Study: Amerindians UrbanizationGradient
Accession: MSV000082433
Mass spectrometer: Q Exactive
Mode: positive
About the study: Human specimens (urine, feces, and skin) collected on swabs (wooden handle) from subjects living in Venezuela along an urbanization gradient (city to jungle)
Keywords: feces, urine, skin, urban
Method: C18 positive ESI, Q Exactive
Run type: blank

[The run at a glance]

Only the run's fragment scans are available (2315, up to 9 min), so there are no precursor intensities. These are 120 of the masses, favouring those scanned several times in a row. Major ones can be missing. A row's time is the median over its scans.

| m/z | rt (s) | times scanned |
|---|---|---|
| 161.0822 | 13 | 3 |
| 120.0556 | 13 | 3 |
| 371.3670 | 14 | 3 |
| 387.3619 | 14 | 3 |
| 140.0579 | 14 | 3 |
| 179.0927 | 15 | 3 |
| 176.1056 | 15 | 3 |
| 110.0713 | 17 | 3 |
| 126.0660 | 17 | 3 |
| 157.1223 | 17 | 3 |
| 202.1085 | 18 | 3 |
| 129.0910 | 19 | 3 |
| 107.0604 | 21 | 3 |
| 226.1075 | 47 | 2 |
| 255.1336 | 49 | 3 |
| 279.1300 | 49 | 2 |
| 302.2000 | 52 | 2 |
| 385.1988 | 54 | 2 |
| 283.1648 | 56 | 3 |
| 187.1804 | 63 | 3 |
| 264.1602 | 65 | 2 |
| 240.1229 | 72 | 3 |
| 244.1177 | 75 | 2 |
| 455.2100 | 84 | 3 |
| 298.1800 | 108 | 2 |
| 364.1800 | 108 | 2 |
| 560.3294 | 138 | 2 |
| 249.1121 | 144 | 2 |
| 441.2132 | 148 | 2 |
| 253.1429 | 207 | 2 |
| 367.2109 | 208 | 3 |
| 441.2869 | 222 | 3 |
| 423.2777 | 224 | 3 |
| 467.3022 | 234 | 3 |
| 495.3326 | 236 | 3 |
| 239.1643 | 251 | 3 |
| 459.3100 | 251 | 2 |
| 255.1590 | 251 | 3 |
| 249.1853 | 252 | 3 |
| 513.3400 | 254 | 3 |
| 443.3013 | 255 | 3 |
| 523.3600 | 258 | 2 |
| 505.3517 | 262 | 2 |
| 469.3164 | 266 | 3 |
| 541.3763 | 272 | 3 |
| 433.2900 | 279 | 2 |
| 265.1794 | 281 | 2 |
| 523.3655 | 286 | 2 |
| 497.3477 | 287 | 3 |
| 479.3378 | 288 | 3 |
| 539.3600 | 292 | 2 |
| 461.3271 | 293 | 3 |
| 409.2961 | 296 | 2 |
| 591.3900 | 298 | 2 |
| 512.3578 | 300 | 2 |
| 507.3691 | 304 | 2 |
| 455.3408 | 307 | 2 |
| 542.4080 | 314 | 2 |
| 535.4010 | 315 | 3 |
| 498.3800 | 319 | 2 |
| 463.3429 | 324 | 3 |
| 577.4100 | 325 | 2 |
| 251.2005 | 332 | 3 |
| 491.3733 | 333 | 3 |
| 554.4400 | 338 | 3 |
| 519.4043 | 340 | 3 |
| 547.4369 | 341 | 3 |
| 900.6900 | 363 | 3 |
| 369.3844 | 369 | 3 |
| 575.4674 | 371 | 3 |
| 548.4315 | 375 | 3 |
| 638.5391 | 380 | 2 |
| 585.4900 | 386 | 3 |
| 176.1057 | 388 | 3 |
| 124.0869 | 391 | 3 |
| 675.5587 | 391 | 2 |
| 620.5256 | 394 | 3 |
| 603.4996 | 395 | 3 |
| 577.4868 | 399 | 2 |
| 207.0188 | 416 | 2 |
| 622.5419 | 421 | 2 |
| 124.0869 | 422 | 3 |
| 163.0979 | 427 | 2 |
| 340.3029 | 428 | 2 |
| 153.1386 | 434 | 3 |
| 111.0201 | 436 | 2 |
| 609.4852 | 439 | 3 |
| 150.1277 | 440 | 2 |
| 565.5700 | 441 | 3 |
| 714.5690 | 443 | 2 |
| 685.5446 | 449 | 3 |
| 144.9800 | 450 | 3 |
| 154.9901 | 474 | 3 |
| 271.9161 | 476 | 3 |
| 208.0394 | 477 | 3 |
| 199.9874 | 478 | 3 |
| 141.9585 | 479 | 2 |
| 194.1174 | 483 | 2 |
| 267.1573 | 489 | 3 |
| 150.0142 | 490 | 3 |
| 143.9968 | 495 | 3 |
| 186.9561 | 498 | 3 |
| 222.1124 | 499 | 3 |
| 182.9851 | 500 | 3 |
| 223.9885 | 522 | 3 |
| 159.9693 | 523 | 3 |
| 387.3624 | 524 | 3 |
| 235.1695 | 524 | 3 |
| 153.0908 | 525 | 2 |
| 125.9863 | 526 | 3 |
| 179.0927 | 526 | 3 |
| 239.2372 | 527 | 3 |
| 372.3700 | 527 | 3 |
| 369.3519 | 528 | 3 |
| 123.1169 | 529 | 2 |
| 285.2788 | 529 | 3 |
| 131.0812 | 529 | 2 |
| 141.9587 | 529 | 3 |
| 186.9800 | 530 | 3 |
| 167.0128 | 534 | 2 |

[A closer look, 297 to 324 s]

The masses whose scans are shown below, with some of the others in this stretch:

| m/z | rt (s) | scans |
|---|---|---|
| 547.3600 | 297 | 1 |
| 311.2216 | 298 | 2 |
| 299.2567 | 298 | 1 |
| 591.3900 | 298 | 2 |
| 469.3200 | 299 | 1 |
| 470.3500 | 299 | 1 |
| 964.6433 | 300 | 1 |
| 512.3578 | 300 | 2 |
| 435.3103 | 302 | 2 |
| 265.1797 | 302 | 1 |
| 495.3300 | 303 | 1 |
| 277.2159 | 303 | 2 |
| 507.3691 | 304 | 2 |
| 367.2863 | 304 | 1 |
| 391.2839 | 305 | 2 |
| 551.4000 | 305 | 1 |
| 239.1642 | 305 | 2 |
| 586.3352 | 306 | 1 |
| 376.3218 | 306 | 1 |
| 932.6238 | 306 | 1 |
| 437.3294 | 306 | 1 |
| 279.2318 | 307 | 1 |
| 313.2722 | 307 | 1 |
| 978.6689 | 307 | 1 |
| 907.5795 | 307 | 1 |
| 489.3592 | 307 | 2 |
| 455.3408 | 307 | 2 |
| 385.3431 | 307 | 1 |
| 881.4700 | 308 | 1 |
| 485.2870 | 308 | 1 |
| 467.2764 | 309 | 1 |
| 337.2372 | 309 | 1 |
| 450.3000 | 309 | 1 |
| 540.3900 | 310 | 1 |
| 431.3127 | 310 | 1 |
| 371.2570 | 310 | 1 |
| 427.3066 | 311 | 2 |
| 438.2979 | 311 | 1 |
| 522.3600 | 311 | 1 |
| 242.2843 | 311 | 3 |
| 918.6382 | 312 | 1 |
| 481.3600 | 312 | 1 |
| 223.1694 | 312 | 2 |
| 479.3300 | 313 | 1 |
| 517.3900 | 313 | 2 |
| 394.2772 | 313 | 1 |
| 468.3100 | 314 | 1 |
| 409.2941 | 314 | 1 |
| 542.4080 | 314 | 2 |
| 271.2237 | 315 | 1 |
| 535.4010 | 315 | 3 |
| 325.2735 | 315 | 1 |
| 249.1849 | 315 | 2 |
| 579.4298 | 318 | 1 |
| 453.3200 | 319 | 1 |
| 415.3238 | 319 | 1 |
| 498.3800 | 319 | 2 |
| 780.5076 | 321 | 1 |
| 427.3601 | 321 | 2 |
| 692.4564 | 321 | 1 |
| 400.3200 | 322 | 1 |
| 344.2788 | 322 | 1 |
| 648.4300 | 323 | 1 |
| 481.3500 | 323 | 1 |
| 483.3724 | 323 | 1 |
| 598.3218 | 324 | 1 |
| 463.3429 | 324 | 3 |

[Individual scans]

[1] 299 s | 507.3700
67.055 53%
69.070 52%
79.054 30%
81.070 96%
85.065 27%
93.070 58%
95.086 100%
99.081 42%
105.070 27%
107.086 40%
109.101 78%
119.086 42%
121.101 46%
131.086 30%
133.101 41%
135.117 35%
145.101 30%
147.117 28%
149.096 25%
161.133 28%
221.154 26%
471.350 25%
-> The ion is C30H51O6+.
Peak assignments: 67.055: C5H7+; 69.070: C5H9+; 79.054: C6H7+; 81.070: C6H9+; 85.065: C5H9O+; 93.070: C7H9+; 95.086: C7H11+; 99.081: C6H11O+; 105.070: C8H9+; 107.086: C8H11+; 109.101: C8H13+; 119.086: C9H11+; 131.086: C10H11+; 135.117: C10H15+; 145.101: C11H13+; 147.117: C11H15+; 149.096: C10H13O+; 161.133: C12H17+; 221.154: C14H21O2+; 471.350: C30H47O4+

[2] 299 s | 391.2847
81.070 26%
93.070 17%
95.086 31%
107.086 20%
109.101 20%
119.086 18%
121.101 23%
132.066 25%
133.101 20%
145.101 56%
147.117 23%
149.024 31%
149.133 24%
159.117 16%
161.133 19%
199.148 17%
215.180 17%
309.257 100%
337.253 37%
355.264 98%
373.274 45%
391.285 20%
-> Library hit: 12-Ketolithocholic acid; C24H38O4; [M+H]+; CC12CCC(O)CC1CCC1C2CC(=O)C2(C)C(C(C)CCC(=O)O)CCC12. Class: Lipids and lipid-like molecules / Steroids and steroid derivatives.
Peak assignments: 81.070: C6H9+; 93.070: C7H9+; 95.086: C7H11+; 107.086: C8H11+; 109.101: C8H13+; 119.086: C9H11+; 145.101: C11H13+; 147.117: C11H15+; 149.133: C11H17+; 159.117: C12H15+; 161.133: C12H17+; 199.148: C15H19+; 215.180: C16H23+; 309.257: C23H33+; 337.253: C24H33O+; 355.264: C24H35O2+; 373.274: C24H37O3+; 391.285: C24H39O4+ (precursor)

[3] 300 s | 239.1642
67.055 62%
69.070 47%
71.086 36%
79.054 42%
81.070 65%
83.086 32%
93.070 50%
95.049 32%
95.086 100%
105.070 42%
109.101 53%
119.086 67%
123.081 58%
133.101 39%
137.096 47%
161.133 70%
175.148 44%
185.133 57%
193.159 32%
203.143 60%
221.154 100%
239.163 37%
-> The ion is C14H23O3+.
Peak assignments: 67.055: C5H7+; 69.070: C5H9+; 71.086: C5H11+; 79.054: C6H7+; 81.070: C6H9+; 83.086: C6H11+; 93.070: C7H9+; 95.049: C6H7O+; 95.086: C7H11+; 105.070: C8H9+; 109.101: C8H13+; 119.086: C9H11+; 123.081: C8H11O+; 137.096: C9H13O+; 161.133: C12H17+; 175.148: C13H19+; 185.133: C14H17+; 193.159: C13H21O+; 203.143: C14H19O+; 221.154: C14H21O2+; 239.163: C14H23O3+ (precursor)

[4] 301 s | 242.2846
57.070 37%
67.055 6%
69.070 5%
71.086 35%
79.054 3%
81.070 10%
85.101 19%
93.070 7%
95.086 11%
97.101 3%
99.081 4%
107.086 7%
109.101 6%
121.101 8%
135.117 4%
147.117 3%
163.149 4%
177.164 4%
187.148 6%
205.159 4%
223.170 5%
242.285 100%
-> The ion is C16H36N+. This scan alone may not settle the call.
Peak assignments: 57.070: C4H9+; 69.070: C5H9+; 71.086: C5H11+; 85.101: C6H13+; 97.101: C7H13+; 242.285: C16H36N+ (precursor)

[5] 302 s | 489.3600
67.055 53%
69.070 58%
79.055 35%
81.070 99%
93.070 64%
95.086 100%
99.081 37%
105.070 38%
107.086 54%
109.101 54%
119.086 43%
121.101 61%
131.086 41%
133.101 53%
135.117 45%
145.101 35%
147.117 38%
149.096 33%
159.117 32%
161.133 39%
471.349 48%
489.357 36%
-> The ion is C30H49O5+.
Peak assignments: 67.055: C5H7+; 69.070: C5H9+; 79.055: C6H7+; 81.070: C6H9+; 93.070: C7H9+; 95.086: C7H11+; 99.081: C6H11O+; 105.070: C8H9+; 107.086: C8H11+; 109.101: C8H13+; 119.086: C9H11+; 131.086: C10H11+; 135.117: C10H15+; 145.101: C11H13+; 147.117: C11H15+; 149.096: C10H13O+; 159.117: C12H15+; 161.133: C12H17+; 471.349: C30H47O4+; 489.357: C30H49O5+ (precursor)

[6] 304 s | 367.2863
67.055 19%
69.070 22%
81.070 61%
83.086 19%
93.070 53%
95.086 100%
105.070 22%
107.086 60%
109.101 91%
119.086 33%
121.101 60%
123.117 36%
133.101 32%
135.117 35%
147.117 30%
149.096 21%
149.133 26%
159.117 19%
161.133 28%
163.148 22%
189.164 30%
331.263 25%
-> Likely formula C22H38O4 ([M+H]+, ion C22H39O4+). Likely class: Fatty Acyls.
Peak assignments: 67.055: C5H7+; 69.070: C5H9+; 81.070: C6H9+; 83.086: C6H11+; 93.070: C7H9+; 95.086: C7H11+; 105.070: C8H9+; 107.086: C8H11+; 109.101: C8H13+; 119.086: C9H11+; 123.117: C9H15+; 135.117: C10H15+; 147.117: C11H15+; 149.096: C10H13O+; 149.133: C11H17+; 159.117: C12H15+; 161.133: C12H17+; 163.148: C12H19+; 189.164: C14H21+; 331.263: C22H35O2+

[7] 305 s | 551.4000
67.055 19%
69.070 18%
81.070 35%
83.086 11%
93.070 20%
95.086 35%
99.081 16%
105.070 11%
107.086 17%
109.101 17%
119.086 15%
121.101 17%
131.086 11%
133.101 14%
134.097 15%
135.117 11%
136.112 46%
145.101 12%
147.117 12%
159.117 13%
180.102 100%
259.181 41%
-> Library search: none. No confident formula. Small ions: 159.117 C12H15+, 147.117 C11H15+, 145.101 C11H13+, 136.112 C9H14N+, 135.117 C10H15+, 134.097 C9H12N+, 131.086 C10H11+, 119.086 C9H11+, 109.101 C8H13+, 107.086 C8H11+, 105.070 C8H9+, 95.086 C7H11+, 93.070 C7H9+, 83.086 C6H11+, 81.070 C6H9+, 69.070 C5H9+, 67.055 C5H7+.

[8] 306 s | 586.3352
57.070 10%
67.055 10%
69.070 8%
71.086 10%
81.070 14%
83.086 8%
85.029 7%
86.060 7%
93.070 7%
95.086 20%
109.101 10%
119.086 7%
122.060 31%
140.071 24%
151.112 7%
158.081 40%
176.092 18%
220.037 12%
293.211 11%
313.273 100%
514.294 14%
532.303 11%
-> Best ion formula, uncertain: C26H53NO11P+.
Peak assignments: 57.070: C4H9+; 67.055: C5H7+; 69.070: C5H9+; 71.086: C5H11+; 81.070: C6H9+; 83.086: C6H11+; 85.029: C4H5O2+; 86.060: C4H8NO+; 93.070: C7H9+; 95.086: C7H11+; 109.101: C8H13+; 119.086: C9H11+; 122.060: C7H8NO+; 140.071: C7H10NO2+; 151.112: C10H15O+; 158.081: C7H12NO3+; 176.092: C7H14NO4+; 220.037: C7H11NO5P+; 293.211: C18H29O3+; 313.273: C19H37O3+; 514.294: C26H45NO7P+; 532.303: C26H47NO8P+

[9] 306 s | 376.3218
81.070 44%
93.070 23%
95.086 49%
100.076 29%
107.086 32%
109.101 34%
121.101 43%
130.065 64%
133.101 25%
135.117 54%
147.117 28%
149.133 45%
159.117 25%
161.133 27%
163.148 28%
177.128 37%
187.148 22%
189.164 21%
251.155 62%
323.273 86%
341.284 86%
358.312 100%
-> [M+H]+ of C24H41NO2; a weak lead is CC(CCC(N)=O)C1CCC2C3CCC4CC(O)CCC4(C)C3CCC12C or something close to it. Likely class: Steroids and steroid derivatives.
Possible structures for C24H41NO2 [M+H]+ (probability): CC(CCC(N)=O)C1CCC2C3CCC4CC(O)CCC4(C)C3CCC12C: 40%; CC(CCC(N)=O)C1CCC2C3C(O)CC4CCCCC4(C)C3CCC12C: 10%; not listed: 50%
Peak assignments: 81.070: C6H9+; 93.070: C7H9+; 95.086: C7H11+; 100.076: C5H10NO+; 107.086: C8H11+; 109.101: C8H13+; 130.065: C9H8N+; 135.117: C10H15+; 147.117: C11H15+; 149.133: C11H17+; 159.117: C12H15+; 161.133: C12H17+; 163.148: C12H19+; 177.128: C12H17O+; 187.148: C14H19+; 189.164: C14H21+; 323.273: C24H35+; 341.284: C24H37O+; 358.312: C24H40NO+

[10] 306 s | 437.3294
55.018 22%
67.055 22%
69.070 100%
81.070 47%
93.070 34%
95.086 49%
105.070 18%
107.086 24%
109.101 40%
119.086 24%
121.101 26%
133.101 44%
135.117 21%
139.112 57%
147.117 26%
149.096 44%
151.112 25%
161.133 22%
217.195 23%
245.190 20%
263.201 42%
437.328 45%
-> Best ion formula, uncertain: C26H45O5+. This scan alone may not settle the call.
Peak assignments: 55.018: C3H3O+; 67.055: C5H7+; 69.070: C5H9+; 81.070: C6H9+; 93.070: C7H9+; 95.086: C7H11+; 105.070: C8H9+; 107.086: C8H11+; 109.101: C8H13+; 119.086: C9H11+; 135.117: C10H15+; 139.112: C9H15O+; 147.117: C11H15+; 149.096: C10H13O+; 151.112: C10H15O+; 161.133: C12H17+; 217.195: C16H25+; 245.190: C17H25O+; 263.201: C17H27O2+; 437.328: C26H45O5+ (precursor)

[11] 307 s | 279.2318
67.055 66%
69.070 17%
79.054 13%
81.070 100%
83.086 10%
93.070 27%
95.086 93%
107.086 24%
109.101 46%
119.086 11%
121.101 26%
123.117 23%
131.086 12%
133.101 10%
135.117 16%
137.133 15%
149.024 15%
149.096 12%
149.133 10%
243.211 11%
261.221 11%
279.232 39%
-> The ion is C18H31O2+. Likely class: Fatty Acyls.
Peak assignments: 67.055: C5H7+; 69.070: C5H9+; 79.054: C6H7+; 81.070: C6H9+; 83.086: C6H11+; 93.070: C7H9+; 95.086: C7H11+; 107.086: C8H11+; 109.101: C8H13+; 119.086: C9H11+; 123.117: C9H15+; 131.086: C10H11+; 135.117: C10H15+; 137.133: C10H17+; 149.096: C10H13O+; 149.133: C11H17+; 243.211: C18H27+; 261.221: C18H29O+; 279.232: C18H31O2+ (precursor)

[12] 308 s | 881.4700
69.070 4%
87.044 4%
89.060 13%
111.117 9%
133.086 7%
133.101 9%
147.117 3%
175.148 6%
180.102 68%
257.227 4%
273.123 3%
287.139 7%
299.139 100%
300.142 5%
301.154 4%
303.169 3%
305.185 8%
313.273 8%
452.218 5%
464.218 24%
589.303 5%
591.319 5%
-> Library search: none. No confident formula. Small ions: 111.117 C8H15+, 89.060 C4H9O2+.

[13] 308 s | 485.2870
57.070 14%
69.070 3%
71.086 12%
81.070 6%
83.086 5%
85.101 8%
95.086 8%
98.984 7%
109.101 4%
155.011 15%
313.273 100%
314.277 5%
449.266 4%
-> C22H45O9P, [M+H]+: LPG 16:0 or an isomer (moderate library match). Belongs to lysophosphatidylglycerol.
Peak assignments: 109.101: C8H13+; 155.011: C3H8O5P+; 313.273: C19H37O3+; 449.266: C22H42O7P+

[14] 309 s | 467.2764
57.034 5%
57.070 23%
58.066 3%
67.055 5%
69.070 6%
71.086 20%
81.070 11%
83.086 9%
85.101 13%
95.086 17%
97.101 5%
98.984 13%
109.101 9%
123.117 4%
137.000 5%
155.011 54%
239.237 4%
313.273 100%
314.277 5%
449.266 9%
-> Appears at about the same time as scan 13, and the two masses fit one molecule, C22H45O9P, as [M+H]+ there and [M+H-H2O]+ here. So this ion is probably C22H44O8P+.
Peak assignments: 57.034: C3H5O+; 57.070: C4H9+; 67.055: C5H7+; 69.070: C5H9+; 71.086: C5H11+; 81.070: C6H9+; 83.086: C6H11+; 85.101: C6H13+; 95.086: C7H11+; 97.101: C7H13+; 98.984: H4O4P+; 109.101: C8H13+; 123.117: C9H15+; 137.000: C3H6O4P+; 155.011: C3H8O5P+; 313.273: C19H37O3+; 449.266: C22H42O7P+

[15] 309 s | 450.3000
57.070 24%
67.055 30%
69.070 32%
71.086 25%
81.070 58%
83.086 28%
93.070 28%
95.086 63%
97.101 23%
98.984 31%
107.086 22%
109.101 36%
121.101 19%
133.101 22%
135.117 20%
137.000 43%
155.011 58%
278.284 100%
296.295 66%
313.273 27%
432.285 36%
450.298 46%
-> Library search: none. No confident formula. Small ions: 135.117 C10H15+, 109.101 C8H13+, 107.086 C8H11+, 97.101 C7H13+, 95.086 C7H11+, 93.070 C7H9+, 83.086 C6H11+, 81.070 C6H9+, 71.086 C5H11+, 69.070 C5H9+, 67.055 C5H7+, 57.070 C4H9+.

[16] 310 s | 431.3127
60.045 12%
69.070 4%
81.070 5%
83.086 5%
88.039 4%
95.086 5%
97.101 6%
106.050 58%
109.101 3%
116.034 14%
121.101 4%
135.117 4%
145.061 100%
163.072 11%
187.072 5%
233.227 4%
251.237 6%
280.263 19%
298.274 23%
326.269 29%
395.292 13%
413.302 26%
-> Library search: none. Ranked ion formulas (unconfirmed): C22H43N2O6+, score 0.57. If right, neutral C22H42N2O6, [M+H]+. Under C22H43N2O6+: fragments: 413.302 C22H41N2O5+, 395.292 C22H39N2O4+, 326.269 C19H36NO3+, 298.274 C18H36NO2+, 280.263 C18H34NO+, 251.237 C17H31O+, 233.227 C17H29+, 187.072 C7H11N2O4+, 163.072 C5H11N2O4+, 145.061 C5H9N2O3+, 135.117 C10H15+, 116.034 C4H6NO3+, 106.050 C3H8NO3+, 97.101 C7H13+, 95.086 C7H11+, 83.086 C6H11+, 81.070 C6H9+, 60.045 C2H6NO+. Mass differences fit H2O to 413.302, 2 H2O to 395.292.

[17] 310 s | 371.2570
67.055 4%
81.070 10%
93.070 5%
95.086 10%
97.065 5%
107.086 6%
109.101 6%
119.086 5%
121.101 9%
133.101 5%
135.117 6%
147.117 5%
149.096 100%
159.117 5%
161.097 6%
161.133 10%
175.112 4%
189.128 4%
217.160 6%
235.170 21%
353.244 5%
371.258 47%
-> Likely 3-oxochola-4,6-dien-24-oate, CC(CCC(=O)O)C1CCC2C3C=CC4=CC(=O)CCC4(C)C3CCC12C (C24H34O3, [M+H]+). Likely class: Steroids and steroid derivatives.
Possible structures for C24H34O3 [M+H]+ (probability): 3-oxochola-4,6-dien-24-oate, CC(CCC(=O)O)C1CCC2C3C=CC4=CC(=O)CCC4(C)C3CCC12C: 87%; not listed: 13%
Peak assignments: 81.070: C6H9+; 93.070: C7H9+; 95.086: C7H11+; 97.065: C6H9O+; 107.086: C8H11+; 109.101: C8H13+; 119.086: C9H11+; 135.117: C10H15+; 147.117: C11H15+; 149.096: C10H13O+; 159.117: C12H15+; 161.097: C11H13O+; 161.133: C12H17+; 217.160: C15H21O+; 235.170: C15H23O2+; 371.258: C24H35O3+ (precursor)

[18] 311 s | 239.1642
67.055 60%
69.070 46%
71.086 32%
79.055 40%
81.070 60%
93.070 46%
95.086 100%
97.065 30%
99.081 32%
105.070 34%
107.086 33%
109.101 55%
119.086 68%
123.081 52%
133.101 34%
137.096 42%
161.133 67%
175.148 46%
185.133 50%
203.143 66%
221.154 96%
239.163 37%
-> The ion is C14H23O3+.
Peak assignments: 67.055: C5H7+; 69.070: C5H9+; 71.086: C5H11+; 79.055: C6H7+; 81.070: C6H9+; 93.070: C7H9+; 95.086: C7H11+; 97.065: C6H9O+; 99.081: C6H11O+; 105.070: C8H9+; 107.086: C8H11+; 109.101: C8H13+; 119.086: C9H11+; 123.081: C8H11O+; 137.096: C9H13O+; 161.133: C12H17+; 175.148: C13H19+; 185.133: C14H17+; 203.143: C14H19O+; 221.154: C14H21O2+; 239.163: C14H23O3+ (precursor)

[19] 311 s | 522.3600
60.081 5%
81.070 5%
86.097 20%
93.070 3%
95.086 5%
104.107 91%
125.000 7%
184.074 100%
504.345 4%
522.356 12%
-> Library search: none. Ranked ion formulas (unconfirmed): C33H48NO4+, score 0.20. Small ions: 104.107 C5H14NO+, 86.097 C5H12N+. Possible markers: 104.107 (choline).

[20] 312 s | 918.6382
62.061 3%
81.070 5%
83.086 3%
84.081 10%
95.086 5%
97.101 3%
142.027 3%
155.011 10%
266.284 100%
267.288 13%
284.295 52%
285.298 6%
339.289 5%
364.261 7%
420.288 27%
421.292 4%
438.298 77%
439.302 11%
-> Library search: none. No confident formula. Small ions: 95.086 C7H11+, 84.081 C5H10N+.

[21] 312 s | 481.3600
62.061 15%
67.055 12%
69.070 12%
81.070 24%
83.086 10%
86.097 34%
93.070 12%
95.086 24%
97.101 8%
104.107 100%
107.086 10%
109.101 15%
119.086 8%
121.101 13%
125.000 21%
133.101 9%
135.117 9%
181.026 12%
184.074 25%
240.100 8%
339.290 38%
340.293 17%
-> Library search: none. No confident formula. Small ions: 135.117 C10H15+, 119.086 C9H11+, 109.101 C8H13+, 107.086 C8H11+, 104.107 C5H14NO+, 97.101 C7H13+, 95.086 C7H11+, 93.070 C7H9+, 86.097 C5H12N+, 83.086 C6H11+, 81.070 C6H9+, 69.070 C5H9+, 67.055 C5H7+, 62.061 C2H8NO+. Possible markers: 104.107 (choline).

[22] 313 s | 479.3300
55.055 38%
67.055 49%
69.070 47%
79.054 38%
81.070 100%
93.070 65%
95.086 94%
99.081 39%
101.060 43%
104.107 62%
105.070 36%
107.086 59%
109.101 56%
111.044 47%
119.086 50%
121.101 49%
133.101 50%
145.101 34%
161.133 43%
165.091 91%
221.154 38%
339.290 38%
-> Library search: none. Ranked ion formulas (unconfirmed): C27H47N2O3S+, score 0.29. Small ions: 161.133 C12H17+, 145.101 C11H13+, 119.086 C9H11+, 109.101 C8H13+, 107.086 C8H11+, 105.070 C8H9+, 104.107 C5H14NO+, 95.086 C7H11+, 93.070 C7H9+, 81.070 C6H9+, 79.054 C6H7+, 69.070 C5H9+, 67.055 C5H7+, 55.055 C4H7+. Possible markers: 104.107 (choline).

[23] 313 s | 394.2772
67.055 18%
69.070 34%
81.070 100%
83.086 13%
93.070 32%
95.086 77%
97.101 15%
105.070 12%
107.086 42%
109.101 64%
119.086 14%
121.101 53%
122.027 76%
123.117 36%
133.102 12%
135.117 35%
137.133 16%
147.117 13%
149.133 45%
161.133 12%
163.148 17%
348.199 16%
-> Tentatively S-geranylgeranyl-cysteine, CC(C)=CCCC(C)=CCCC(C)=CCCC(C)=CCSCC(N)C(=O)O (C23H39NO2S, [M+H]+). Likely class: Prenol lipids.
Possible structures for C23H39NO2S [M+H]+ (probability): S-geranylgeranyl-cysteine, CC(C)=CCCC(C)=CCCC(C)=CCCC(C)=CCSCC(N)C(=O)O: 59%; CC(C)=CCCC(C)=CCC(C=C(C)CCC=C(C)C)SCC(N)C(=O)O: 6%; CC(C)=CCCC(C)=CCCC(C)=CCCC(C)=CCNC(CS)C(=O)O: 5%; CC(C)=CCCC(C)=CCCC(C)=CCCC(C)=CCOC(=O)C(N)CS: 3%; not listed: 27%
Peak assignments: 67.055: C5H7+; 69.070: C5H9+; 81.070: C6H9+; 83.086: C6H11+; 93.070: C7H9+; 95.086: C7H11+; 97.101: C7H13+; 105.070: C8H9+; 107.086: C8H11+; 109.101: C8H13+; 119.086: C9H11+; 122.027: C3H8NO2S+; 123.117: C9H15+; 135.117: C10H15+; 137.133: C10H17+; 147.117: C11H15+; 149.133: C11H17+; 161.133: C12H17+; 163.148: C12H19+

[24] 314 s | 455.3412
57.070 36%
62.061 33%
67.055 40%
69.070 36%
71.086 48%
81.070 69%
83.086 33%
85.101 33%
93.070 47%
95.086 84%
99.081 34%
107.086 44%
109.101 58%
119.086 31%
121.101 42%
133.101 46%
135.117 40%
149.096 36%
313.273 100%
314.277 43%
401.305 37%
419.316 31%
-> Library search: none. Ranked ion formulas (unconfirmed): C24H47N4O2S+, score 0.17. Small ions: 135.117 C10H15+, 119.086 C9H11+, 109.101 C8H13+, 107.086 C8H11+, 95.086 C7H11+, 93.070 C7H9+, 85.101 C6H13+, 83.086 C6H11+, 81.070 C6H9+, 71.086 C5H11+, 69.070 C5H9+, 67.055 C5H7+, 62.061 C2H8NO+, 57.070 C4H9+.

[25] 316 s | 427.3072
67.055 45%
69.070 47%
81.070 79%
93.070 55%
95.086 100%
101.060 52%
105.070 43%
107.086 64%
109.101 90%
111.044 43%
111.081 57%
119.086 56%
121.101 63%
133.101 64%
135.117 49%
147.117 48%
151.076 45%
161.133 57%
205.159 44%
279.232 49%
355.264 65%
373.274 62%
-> Best formula C24H42O6 as [M+H]+; not identified further.
Peak assignments: 67.055: C5H7+; 69.070: C5H9+; 81.070: C6H9+; 93.070: C7H9+; 95.086: C7H11+; 101.060: C5H9O2+; 105.070: C8H9+; 107.086: C8H11+; 109.101: C8H13+; 111.044: C6H7O2+; 111.081: C7H11O+; 119.086: C9H11+; 135.117: C10H15+; 147.117: C11H15+; 151.076: C9H11O2+; 161.133: C12H17+; 205.159: C14H21O+; 279.232: C18H31O2+; 355.264: C24H35O2+; 373.274: C24H37O3+

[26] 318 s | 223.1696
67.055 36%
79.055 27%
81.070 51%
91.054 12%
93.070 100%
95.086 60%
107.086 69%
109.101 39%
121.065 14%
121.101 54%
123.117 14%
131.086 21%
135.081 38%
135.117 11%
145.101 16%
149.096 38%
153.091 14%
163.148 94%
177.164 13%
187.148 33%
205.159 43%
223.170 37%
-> The ion is C14H23O2+.
Peak assignments: 67.055: C5H7+; 79.055: C6H7+; 81.070: C6H9+; 91.054: C7H7+; 93.070: C7H9+; 95.086: C7H11+; 107.086: C8H11+; 109.101: C8H13+; 121.065: C8H9O+; 123.117: C9H15+; 135.081: C9H11O+; 135.117: C10H15+; 145.101: C11H13+; 149.096: C10H13O+; 153.091: C9H13O2+; 163.148: C12H19+; 177.164: C13H21+; 187.148: C14H19+; 205.159: C14H21O+; 223.170: C14H23O2+ (precursor)

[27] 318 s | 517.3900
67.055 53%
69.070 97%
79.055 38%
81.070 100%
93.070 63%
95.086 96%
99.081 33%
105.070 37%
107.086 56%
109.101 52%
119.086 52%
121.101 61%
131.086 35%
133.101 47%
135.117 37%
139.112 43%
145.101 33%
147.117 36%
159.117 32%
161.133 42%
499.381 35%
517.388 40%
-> The ion is C32H53O5+.
Possible structures for C32H54O6 [M+H-H2O]+ (probability): C=CC=CC(C)C1OC(=O)CCC=CC(C)C(O)CC(O)C=CC(C)C(O)C(C)CC(C)CCC(O)C1C: 10%; not listed: 90%
Peak assignments: 67.055: C5H7+; 69.070: C5H9+; 79.055: C6H7+; 81.070: C6H9+; 93.070: C7H9+; 95.086: C7H11+; 99.081: C6H11O+; 105.070: C8H9+; 107.086: C8H11+; 109.101: C8H13+; 119.086: C9H11+; 131.086: C10H11+; 135.117: C10H15+; 139.112: C9H15O+; 145.101: C11H13+; 147.117: C11H15+; 159.117: C12H15+; 161.133: C12H17+; 499.381: C32H51O4+; 517.388: C32H53O5+ (precursor)

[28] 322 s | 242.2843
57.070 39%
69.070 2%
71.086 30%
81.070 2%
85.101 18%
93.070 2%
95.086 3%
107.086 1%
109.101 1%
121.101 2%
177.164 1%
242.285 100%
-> The ion is C16H36N+. Likely class: Organonitrogen compounds.
Peak assignments: 57.070: C4H9+; 69.070: C5H9+; 71.086: C5H11+; 85.101: C6H13+; 242.285: C16H36N+ (precursor)

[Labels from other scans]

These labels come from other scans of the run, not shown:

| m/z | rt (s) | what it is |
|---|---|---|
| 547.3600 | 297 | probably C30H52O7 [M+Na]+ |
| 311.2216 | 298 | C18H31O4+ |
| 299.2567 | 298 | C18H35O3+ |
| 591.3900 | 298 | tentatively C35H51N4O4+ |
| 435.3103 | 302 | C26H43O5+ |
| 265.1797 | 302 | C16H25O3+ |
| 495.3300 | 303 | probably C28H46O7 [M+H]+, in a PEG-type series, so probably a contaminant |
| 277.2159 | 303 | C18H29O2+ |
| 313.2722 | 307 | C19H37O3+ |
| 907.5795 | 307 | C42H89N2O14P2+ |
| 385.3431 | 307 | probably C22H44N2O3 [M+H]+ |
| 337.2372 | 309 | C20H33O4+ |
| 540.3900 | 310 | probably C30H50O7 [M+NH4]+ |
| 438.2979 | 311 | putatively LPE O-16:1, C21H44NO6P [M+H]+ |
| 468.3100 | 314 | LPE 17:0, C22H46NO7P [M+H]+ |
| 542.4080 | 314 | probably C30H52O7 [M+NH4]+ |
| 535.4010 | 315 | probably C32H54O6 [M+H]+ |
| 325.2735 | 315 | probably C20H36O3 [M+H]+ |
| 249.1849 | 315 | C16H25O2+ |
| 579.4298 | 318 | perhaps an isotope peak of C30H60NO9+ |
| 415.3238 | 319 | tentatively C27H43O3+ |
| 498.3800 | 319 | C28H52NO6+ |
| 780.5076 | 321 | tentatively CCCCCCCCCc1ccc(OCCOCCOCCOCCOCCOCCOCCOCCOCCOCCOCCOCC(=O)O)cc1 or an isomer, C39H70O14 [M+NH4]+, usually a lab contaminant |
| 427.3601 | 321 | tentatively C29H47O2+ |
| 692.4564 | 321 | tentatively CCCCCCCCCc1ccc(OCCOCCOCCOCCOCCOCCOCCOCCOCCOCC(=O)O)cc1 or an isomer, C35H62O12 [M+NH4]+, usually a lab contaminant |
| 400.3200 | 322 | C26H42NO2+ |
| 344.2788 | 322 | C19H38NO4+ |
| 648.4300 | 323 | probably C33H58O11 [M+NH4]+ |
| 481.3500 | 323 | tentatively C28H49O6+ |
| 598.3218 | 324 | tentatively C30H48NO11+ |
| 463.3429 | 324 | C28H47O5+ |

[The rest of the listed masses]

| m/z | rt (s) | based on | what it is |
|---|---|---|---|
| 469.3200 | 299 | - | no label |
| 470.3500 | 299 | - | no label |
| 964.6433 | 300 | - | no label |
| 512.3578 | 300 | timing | probably [M+NH4]+ of the molecule that gives 495.3300 (C28H46O7), in a PEG-type series, so probably a contaminant |
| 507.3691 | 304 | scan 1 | C30H51O6+ |
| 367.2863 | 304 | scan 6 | probably C22H38O4 [M+H]+ |
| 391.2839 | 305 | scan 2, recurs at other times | putatively 12-Ketolithocholic acid, C24H38O4 [M+H]+ (perhaps background, or a peak's tail) |
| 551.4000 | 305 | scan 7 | no label |
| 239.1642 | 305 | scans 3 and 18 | C14H23O3+ |
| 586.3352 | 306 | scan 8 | tentatively C26H53NO11P+ |
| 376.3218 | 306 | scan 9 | tentatively CC(CCC(N)=O)C1CCC2C3CCC4CC(O)CCC4(C)C3CCC12C or an isomer, C24H41NO2 [M+H]+ |
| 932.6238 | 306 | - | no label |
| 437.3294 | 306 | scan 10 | tentatively C26H45O5+ |
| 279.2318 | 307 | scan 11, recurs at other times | C18H31O2+ (perhaps background, or a peak's tail) |
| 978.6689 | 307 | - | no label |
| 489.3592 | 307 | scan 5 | C30H49O5+ |
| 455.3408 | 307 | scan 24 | no label |
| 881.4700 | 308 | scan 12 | no label |
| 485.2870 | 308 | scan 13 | tentatively LPG 16:0 or an isomer, C22H45O9P [M+H]+ |
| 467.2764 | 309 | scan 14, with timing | probably [M+H-H2O]+ of the molecule that gives 485.2870 (tentatively LPG 16:0 or an isomer) |
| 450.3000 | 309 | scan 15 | no label |
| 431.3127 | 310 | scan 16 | no label |
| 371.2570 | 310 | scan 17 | likely 3-oxochola-4,6-dien-24-oate, C24H34O3 [M+H]+ |
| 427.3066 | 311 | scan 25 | probably C24H42O6 [M+H]+ |
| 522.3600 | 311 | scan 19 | no label |
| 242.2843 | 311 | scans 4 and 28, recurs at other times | probably C16H36N+ (perhaps background, or a peak's tail) |
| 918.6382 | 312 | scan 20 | no label |
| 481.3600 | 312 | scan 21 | no label |
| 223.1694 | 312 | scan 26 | C14H23O2+ |
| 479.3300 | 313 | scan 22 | no label |
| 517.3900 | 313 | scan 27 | C32H53O5+ |
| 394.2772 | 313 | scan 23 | tentatively S-geranylgeranyl-cysteine, C23H39NO2S [M+H]+ |
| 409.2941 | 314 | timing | probably [M+H-H2O]+ of the molecule that gives 427.3066 (C24H42O6) |
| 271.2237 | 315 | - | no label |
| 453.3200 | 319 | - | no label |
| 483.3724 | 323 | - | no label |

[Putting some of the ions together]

- At 303 s, 2 masses probably come from one molecule, C28H46O7, in a PEG-type series, so probably a contaminant: 495.3300 [M+H]+ and 512.3578 [M+NH4]+.
- At 308 s, 2 masses probably come from one molecule, tentatively LPG 16:0 or an isomer (C22H45O9P): 485.2870 [M+H]+ and 467.2764 [M+H-H2O]+.
- At 311 s, 2 masses probably come from one molecule, C24H42O6: 427.3066 [M+H]+ and 409.2941 [M+H-H2O]+.